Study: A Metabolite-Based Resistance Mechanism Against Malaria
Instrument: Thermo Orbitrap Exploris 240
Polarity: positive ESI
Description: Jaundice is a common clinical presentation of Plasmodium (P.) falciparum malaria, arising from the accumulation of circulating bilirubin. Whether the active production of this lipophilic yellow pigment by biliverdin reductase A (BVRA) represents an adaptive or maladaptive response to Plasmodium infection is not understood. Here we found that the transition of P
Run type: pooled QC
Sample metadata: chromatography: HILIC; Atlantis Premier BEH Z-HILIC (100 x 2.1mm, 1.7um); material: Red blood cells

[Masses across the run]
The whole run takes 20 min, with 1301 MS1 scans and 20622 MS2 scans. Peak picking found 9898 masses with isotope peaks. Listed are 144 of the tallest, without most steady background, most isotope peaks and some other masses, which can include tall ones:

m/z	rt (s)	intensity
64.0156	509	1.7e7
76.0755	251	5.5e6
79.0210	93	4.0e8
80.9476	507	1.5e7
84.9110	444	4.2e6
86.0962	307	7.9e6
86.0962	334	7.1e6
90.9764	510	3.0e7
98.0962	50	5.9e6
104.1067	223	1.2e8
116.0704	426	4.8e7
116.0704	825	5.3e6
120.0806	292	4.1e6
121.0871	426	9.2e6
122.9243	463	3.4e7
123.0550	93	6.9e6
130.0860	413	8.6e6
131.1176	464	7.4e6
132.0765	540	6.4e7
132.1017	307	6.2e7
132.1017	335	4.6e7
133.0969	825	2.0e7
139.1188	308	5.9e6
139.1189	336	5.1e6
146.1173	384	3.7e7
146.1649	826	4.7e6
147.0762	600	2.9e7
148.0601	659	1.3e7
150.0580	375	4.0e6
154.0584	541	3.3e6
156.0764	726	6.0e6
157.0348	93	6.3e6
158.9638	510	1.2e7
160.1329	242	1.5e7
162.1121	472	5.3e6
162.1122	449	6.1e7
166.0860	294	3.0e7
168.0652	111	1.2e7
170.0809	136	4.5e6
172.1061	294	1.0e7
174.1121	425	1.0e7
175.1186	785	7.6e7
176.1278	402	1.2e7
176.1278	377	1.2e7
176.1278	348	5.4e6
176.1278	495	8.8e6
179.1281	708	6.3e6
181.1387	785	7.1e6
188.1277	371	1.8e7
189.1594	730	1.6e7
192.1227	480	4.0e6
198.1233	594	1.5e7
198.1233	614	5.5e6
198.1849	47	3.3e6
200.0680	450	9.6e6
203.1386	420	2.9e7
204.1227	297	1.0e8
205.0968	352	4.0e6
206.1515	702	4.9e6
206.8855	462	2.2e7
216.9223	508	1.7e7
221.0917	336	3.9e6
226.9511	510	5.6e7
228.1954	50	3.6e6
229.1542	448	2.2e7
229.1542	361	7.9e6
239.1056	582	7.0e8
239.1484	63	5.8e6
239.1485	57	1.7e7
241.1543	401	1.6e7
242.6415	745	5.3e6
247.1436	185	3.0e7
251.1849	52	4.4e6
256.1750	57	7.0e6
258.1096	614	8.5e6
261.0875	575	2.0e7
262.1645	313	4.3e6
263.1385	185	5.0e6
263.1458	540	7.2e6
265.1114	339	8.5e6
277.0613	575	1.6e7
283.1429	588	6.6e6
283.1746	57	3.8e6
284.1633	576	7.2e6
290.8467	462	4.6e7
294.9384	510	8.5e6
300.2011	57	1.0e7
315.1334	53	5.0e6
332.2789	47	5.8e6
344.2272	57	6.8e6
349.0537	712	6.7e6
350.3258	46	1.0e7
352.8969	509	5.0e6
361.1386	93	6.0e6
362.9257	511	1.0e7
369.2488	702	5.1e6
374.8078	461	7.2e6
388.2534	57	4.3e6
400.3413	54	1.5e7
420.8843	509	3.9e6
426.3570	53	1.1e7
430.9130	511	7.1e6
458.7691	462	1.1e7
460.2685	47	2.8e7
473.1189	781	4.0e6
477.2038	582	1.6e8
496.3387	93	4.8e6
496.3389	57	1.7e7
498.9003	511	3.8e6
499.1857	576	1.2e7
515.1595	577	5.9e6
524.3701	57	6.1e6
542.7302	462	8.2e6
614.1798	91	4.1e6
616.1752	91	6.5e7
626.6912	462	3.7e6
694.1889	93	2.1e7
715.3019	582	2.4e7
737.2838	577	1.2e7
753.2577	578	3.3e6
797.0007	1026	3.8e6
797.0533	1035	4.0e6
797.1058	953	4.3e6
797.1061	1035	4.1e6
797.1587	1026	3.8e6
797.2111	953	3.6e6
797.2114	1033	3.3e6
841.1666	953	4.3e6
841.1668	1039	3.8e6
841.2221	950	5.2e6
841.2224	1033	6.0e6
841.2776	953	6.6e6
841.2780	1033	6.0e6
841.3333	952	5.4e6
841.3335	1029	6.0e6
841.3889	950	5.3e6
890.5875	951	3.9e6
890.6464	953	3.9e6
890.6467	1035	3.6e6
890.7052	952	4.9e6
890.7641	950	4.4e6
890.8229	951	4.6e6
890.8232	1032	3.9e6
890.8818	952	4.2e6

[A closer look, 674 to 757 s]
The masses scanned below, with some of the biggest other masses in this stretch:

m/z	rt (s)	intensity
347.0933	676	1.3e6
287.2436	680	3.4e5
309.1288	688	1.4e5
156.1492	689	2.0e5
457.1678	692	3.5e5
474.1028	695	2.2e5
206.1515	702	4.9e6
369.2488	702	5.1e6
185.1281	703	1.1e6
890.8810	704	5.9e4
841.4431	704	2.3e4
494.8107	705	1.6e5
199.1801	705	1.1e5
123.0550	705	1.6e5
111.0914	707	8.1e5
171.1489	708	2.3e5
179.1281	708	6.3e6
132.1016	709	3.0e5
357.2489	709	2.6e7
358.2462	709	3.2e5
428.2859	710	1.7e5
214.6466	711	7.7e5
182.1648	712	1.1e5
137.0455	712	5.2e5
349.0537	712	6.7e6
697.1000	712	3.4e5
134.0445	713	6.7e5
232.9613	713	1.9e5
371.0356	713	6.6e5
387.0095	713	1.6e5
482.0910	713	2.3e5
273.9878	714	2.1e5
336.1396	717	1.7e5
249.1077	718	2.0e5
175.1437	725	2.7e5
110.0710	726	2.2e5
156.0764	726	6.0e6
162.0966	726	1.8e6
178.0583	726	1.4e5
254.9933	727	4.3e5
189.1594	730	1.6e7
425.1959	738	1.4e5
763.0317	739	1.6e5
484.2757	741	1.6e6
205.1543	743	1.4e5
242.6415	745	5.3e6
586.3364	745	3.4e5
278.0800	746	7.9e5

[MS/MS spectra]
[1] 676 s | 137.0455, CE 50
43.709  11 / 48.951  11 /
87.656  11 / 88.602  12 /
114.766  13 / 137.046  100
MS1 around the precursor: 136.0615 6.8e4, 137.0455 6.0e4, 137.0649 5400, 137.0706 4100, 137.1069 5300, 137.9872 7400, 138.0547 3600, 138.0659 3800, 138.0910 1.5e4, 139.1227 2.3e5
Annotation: The ion is C5H5N4O+. A better scan would help confirm this.

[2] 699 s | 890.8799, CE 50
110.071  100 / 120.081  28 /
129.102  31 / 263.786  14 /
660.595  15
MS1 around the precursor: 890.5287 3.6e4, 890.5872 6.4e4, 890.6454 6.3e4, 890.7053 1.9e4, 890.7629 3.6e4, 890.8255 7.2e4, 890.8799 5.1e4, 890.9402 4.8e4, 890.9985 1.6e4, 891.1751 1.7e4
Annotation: Fragments with one fitting formula: 129.102 C6H13N2O+, 120.081 C8H10N+, 110.071 C5H8N3+. The spectrum may be mixed.

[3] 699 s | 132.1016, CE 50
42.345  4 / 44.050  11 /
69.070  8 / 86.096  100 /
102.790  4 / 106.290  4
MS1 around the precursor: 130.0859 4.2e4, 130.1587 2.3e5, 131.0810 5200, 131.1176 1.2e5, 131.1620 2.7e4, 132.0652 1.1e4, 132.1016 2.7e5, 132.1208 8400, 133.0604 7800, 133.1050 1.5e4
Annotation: [M+H]+ of C6H13NO2; probably Leucine, CC(C)CC(N)C(=O)O or a near isomer. Likely class: Carboxylic acids and derivatives.
Peaks:
44.050 C2H6N+ (loss of C4H8O2)
69.070 C5H9+ (loss of CH5NO2)
86.096 C5H12N+ (loss of CH2O2)

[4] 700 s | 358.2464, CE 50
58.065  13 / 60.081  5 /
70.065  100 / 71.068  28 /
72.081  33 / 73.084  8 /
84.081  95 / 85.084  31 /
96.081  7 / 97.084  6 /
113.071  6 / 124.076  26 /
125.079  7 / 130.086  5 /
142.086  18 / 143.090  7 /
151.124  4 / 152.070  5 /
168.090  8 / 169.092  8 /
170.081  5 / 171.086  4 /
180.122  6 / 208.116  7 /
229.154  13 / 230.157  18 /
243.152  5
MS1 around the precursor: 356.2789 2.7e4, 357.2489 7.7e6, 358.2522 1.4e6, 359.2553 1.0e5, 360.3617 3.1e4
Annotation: Fragments with one fitting formula: 152.070 C8H10NO2+, 142.086 C7H12NO2+, 124.076 C7H10NO+, 113.071 C5H9N2O+, 84.081 C5H10N+, 72.081 C4H10N+, 70.065 C4H8N+, 60.081 C3H10N+, 58.065 C3H8N+. The spectrum may be mixed.

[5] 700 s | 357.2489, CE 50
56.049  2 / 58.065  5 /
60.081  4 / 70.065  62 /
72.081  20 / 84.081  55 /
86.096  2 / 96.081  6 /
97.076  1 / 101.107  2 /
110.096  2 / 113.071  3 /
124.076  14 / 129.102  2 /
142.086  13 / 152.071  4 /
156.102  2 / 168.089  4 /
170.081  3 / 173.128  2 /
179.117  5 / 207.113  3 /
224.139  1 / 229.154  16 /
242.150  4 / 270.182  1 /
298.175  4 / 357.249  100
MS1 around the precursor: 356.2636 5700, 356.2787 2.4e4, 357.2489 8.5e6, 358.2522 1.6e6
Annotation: Ion formula probably C17H33N4O4+. A better scan would help confirm this.
Peaks:
58.065 C3H8N+
60.081 C3H10N+
70.065 C4H8N+
72.081 C4H10N+
84.081 C5H10N+
96.081 C6H10N+
113.071 C5H9N2O+
124.076 C7H10NO+
142.086 C7H12NO2+
152.071 C8H10NO2+
170.081 C8H12NO3+ (loss of C9H21N3O)
179.117 C10H15N2O+ (loss of C7H18N2O3)
229.154 C11H21N2O3+ (loss of C6H12N2O)
242.150 C11H20N3O3+ (loss of C6H13NO)
298.175 C14H24N3O4+ (loss of C3H9N)
357.249 precursor

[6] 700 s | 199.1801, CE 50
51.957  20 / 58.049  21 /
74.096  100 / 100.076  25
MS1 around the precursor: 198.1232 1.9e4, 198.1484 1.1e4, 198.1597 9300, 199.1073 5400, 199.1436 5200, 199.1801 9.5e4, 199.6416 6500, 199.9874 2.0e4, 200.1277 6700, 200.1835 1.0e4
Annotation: C11H23N2O+; most likely C11H22N2O as [M+H]+. No structure assigned. Likely class: Organic carbonic acids and derivatives.
Candidates for C11H22N2O [M+H]+, with the chance of each:
3-cyclohexyl-1,1-diethylurea, CCN(CC)C(=O)NC1CCCCC1: 37%
none of these: 63%
Peaks:
74.096 C4H12N+ (loss of C7H11NO)
100.076 C5H10NO+ (loss of C6H13N)

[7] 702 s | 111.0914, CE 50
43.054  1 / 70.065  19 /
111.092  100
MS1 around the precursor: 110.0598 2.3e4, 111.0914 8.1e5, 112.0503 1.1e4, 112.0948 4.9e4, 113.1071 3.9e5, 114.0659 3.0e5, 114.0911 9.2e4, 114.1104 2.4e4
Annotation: The ion is C6H11N2+. A better scan would help confirm this.
Peaks:
43.054 C3H7+ (loss of C3H4N2)
70.065 C4H8N+ (loss of C2H3N)
111.092 precursor

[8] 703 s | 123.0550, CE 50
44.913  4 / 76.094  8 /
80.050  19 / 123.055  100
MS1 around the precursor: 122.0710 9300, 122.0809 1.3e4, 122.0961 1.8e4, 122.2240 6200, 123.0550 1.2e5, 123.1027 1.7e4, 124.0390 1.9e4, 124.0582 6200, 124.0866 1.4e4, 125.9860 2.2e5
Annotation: C6H7N2O+; most likely C6H6N2O as [M+H]+. No structure assigned.
Candidates for C6H6N2O [M+H]+, with the chance of each:
Nicotinamide, NC(=O)c1cccnc1: 43%
Isonicotinamide, NC(=O)c1ccncc1: 9%
4H-pyrrolo[1,2-e][1,2,5]oxadiazine, C1=NOc2cccn2C1: 7%
none of these: 41%
Peaks:
80.050 C5H6N+ (loss of HNCO)
123.055 precursor

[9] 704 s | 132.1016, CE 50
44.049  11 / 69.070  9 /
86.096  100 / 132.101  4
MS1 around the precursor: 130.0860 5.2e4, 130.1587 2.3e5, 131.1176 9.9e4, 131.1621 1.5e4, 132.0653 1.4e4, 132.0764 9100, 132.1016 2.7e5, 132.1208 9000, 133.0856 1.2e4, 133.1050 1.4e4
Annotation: [M+H]+ of C6H13NO2; probably Leucine, CC(C)CC(N)C(=O)O or a near isomer. Likely class: Carboxylic acids and derivatives.
Peaks:
44.049 C2H6N+ (loss of C4H8O2)
69.070 C5H9+ (loss of CH5NO2)
86.096 C5H12N+ (loss of CH2O2)
132.101 precursor

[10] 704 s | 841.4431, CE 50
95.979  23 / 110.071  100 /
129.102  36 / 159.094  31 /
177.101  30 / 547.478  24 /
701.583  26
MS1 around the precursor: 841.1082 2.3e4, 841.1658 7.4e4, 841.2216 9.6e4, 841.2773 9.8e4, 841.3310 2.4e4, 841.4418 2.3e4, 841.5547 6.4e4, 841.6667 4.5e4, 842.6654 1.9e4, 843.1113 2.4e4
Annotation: Fragments with one fitting formula: 129.102 C6H13N2O+, 110.071 C5H8N3+. The spectrum may be mixed.

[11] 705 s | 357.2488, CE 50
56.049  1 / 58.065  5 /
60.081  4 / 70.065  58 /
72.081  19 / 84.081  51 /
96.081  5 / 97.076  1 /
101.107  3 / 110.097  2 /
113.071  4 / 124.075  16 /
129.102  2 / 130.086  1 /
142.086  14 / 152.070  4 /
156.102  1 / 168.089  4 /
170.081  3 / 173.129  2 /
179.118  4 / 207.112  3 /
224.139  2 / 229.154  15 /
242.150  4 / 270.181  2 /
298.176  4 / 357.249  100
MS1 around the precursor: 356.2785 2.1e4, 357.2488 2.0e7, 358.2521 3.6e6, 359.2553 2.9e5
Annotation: C17H33N4O4+; most likely C17H32N4O4 as [M+H]+. No structure assigned. The call may need more than this one scan.
Peaks:
58.065 C3H8N+
60.081 C3H10N+
70.065 C4H8N+
72.081 C4H10N+
84.081 C5H10N+
96.081 C6H10N+
101.107 C5H13N2+
113.071 C5H9N2O+
124.075 C7H10NO+
129.102 C6H13N2O+
142.086 C7H12NO2+
152.070 C8H10NO2+
170.081 C8H12NO3+ (loss of C9H21N3O)
179.118 C10H15N2O+ (loss of C7H18N2O3)
229.154 C11H21N2O3+ (loss of C6H12N2O)
242.150 C11H20N3O3+ (loss of C6H13NO)
298.176 C14H24N3O4+ (loss of C3H9N)
357.249 precursor

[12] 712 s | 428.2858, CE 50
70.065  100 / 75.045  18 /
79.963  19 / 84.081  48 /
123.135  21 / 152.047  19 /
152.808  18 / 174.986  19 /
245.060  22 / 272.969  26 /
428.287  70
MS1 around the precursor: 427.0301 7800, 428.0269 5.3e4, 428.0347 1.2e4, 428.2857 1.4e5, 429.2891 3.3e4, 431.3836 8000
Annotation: Fragments with one fitting formula: 84.081 C5H10N+, 70.065 C4H8N+.

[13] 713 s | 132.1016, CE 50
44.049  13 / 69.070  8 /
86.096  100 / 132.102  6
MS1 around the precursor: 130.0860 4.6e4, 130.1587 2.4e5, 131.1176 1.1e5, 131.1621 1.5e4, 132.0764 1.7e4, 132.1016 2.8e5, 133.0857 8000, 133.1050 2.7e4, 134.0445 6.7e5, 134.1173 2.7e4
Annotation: [M+H]+ of C6H13NO2; probably Leucine, CC(C)CC(N)C(=O)O or a near isomer. Likely class: Carboxylic acids and derivatives.
Peaks:
44.049 C2H6N+ (loss of C4H8O2)
69.070 C5H9+ (loss of CH5NO2)
86.096 C5H12N+ (loss of CH2O2)
132.102 precursor

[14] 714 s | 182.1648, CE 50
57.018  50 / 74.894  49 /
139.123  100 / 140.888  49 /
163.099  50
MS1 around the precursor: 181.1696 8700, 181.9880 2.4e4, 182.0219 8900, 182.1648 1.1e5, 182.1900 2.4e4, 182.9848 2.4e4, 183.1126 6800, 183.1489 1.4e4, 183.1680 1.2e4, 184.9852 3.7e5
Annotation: Ion formula probably C10H20N3+. Much of the strong signal is not assigned to this ion.

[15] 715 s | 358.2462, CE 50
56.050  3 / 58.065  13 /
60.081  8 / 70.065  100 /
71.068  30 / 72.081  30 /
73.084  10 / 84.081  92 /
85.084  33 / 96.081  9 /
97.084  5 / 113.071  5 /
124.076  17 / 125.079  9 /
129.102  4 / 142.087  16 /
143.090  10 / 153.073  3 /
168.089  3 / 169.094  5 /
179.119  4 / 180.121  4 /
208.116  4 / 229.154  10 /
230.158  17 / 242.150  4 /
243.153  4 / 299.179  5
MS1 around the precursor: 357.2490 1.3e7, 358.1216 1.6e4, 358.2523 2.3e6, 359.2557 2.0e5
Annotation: Fragments with one fitting formula: 124.076 C7H10NO+, 96.081 C6H10N+, 84.081 C5H10N+, 72.081 C4H10N+, 70.065 C4H8N+, 60.081 C3H10N+, 58.065 C3H8N+. The spectrum may be mixed.

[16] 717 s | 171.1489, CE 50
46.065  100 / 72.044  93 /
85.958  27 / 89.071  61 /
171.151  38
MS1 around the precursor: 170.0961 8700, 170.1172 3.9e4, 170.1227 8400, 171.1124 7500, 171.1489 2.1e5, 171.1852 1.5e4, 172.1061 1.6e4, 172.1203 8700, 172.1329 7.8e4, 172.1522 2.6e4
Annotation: C9H19N2O+; most likely C9H18N2O as [M+H]+. No structure assigned. Likely class: Organic carbonic acids and derivatives.
Candidates for C9H18N2O [M+H]+, with the chance of each:
3-Cyclohexyl-1,1-dimethylurea, CN(C)C(=O)NC1CCCCC1: 11%
1-Cyclohexyl-3-ethylurea, CCNC(=O)NC1CCCCC1: 6%
none of these: 83%
Peaks:
46.065 C2H8N+ (loss of C7H11NO)
72.044 C3H6NO+ (loss of C6H13N)
89.071 C3H9N2O+ (loss of C6H10)
171.151 precursor

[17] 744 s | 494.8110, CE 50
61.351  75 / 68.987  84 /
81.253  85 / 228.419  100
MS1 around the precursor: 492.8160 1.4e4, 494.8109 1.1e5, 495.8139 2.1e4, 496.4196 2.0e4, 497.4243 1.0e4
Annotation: Reads as inorganic or metal-containing ion. A better scan would help confirm this.

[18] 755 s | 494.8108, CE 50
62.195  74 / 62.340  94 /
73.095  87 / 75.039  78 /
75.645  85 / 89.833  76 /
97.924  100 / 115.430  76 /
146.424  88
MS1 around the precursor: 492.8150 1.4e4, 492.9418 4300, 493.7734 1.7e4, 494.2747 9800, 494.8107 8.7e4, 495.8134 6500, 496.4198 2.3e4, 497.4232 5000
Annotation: Reads as inorganic or metal-containing ion. A better scan would help confirm this.

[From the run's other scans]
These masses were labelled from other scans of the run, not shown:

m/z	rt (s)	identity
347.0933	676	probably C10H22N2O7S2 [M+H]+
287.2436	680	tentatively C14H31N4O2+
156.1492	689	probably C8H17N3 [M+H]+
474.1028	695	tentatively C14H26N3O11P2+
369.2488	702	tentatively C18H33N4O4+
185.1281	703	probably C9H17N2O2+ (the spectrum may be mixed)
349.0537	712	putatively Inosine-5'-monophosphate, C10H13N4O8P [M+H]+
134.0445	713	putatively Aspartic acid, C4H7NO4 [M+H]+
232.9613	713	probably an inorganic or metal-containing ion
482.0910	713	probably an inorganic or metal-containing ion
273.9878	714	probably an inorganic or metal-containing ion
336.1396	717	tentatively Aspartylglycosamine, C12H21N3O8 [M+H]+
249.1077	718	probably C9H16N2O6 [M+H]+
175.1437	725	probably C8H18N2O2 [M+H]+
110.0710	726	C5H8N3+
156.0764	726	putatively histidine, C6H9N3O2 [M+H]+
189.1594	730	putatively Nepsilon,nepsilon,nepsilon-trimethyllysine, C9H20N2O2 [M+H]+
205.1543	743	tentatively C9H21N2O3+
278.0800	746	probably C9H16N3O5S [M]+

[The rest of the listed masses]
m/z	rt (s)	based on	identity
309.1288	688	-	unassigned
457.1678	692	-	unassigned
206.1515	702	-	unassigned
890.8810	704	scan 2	unassigned
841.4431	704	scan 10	unassigned
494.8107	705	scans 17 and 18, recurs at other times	probably an inorganic or metal-containing ion (perhaps background, or a peak's tail)
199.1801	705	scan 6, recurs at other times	probably C11H22N2O [M+H]+ (perhaps background, or a peak's tail)
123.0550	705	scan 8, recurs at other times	probably C6H6N2O [M+H]+ (perhaps background, or a peak's tail)
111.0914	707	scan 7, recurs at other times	probably C6H11N2+ (perhaps background, or a peak's tail)
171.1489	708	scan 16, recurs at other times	probably C9H18N2O [M+H]+ (perhaps background, or a peak's tail)
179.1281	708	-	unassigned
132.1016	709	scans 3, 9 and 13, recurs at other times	likely Leucine or an isomer, C6H13NO2 [M+H]+ (perhaps background, or a peak's tail)
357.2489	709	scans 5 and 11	probably C17H32N4O4 [M+H]+
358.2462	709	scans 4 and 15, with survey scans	probably an isotope peak of 357.2489
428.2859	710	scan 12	unassigned
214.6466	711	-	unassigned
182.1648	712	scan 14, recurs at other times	tentatively C10H20N3+ (the spectrum may be mixed) (perhaps background, or a peak's tail)
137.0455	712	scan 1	probably C5H5N4O+
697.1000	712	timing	probably [2M+H]+ of the molecule that gives 349.0537 (putatively Inosine-5'-monophosphate)
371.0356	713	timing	probably [M+Na]+ of the molecule that gives 349.0537 (putatively Inosine-5'-monophosphate)
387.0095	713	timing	probably [M+K]+ of the molecule that gives 349.0537 (putatively Inosine-5'-monophosphate)
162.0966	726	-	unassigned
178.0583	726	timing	probably [M+Na]+ of the molecule that gives 156.0764 (putatively histidine)
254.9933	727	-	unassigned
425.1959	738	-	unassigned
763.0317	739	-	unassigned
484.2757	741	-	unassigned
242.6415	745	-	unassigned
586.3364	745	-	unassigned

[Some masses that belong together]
- At 712 s, 4 masses probably come from one molecule, putatively Inosine-5'-monophosphate (C10H13N4O8P): 349.0537 [M+H]+, 371.0356 [M+Na]+, 387.0095 [M+K]+ and 697.1000 [2M+H]+.
- At 726 s, 2 masses probably come from one molecule, putatively histidine (C6H9N3O2): 156.0764 [M+H]+ and 178.0583 [M+Na]+.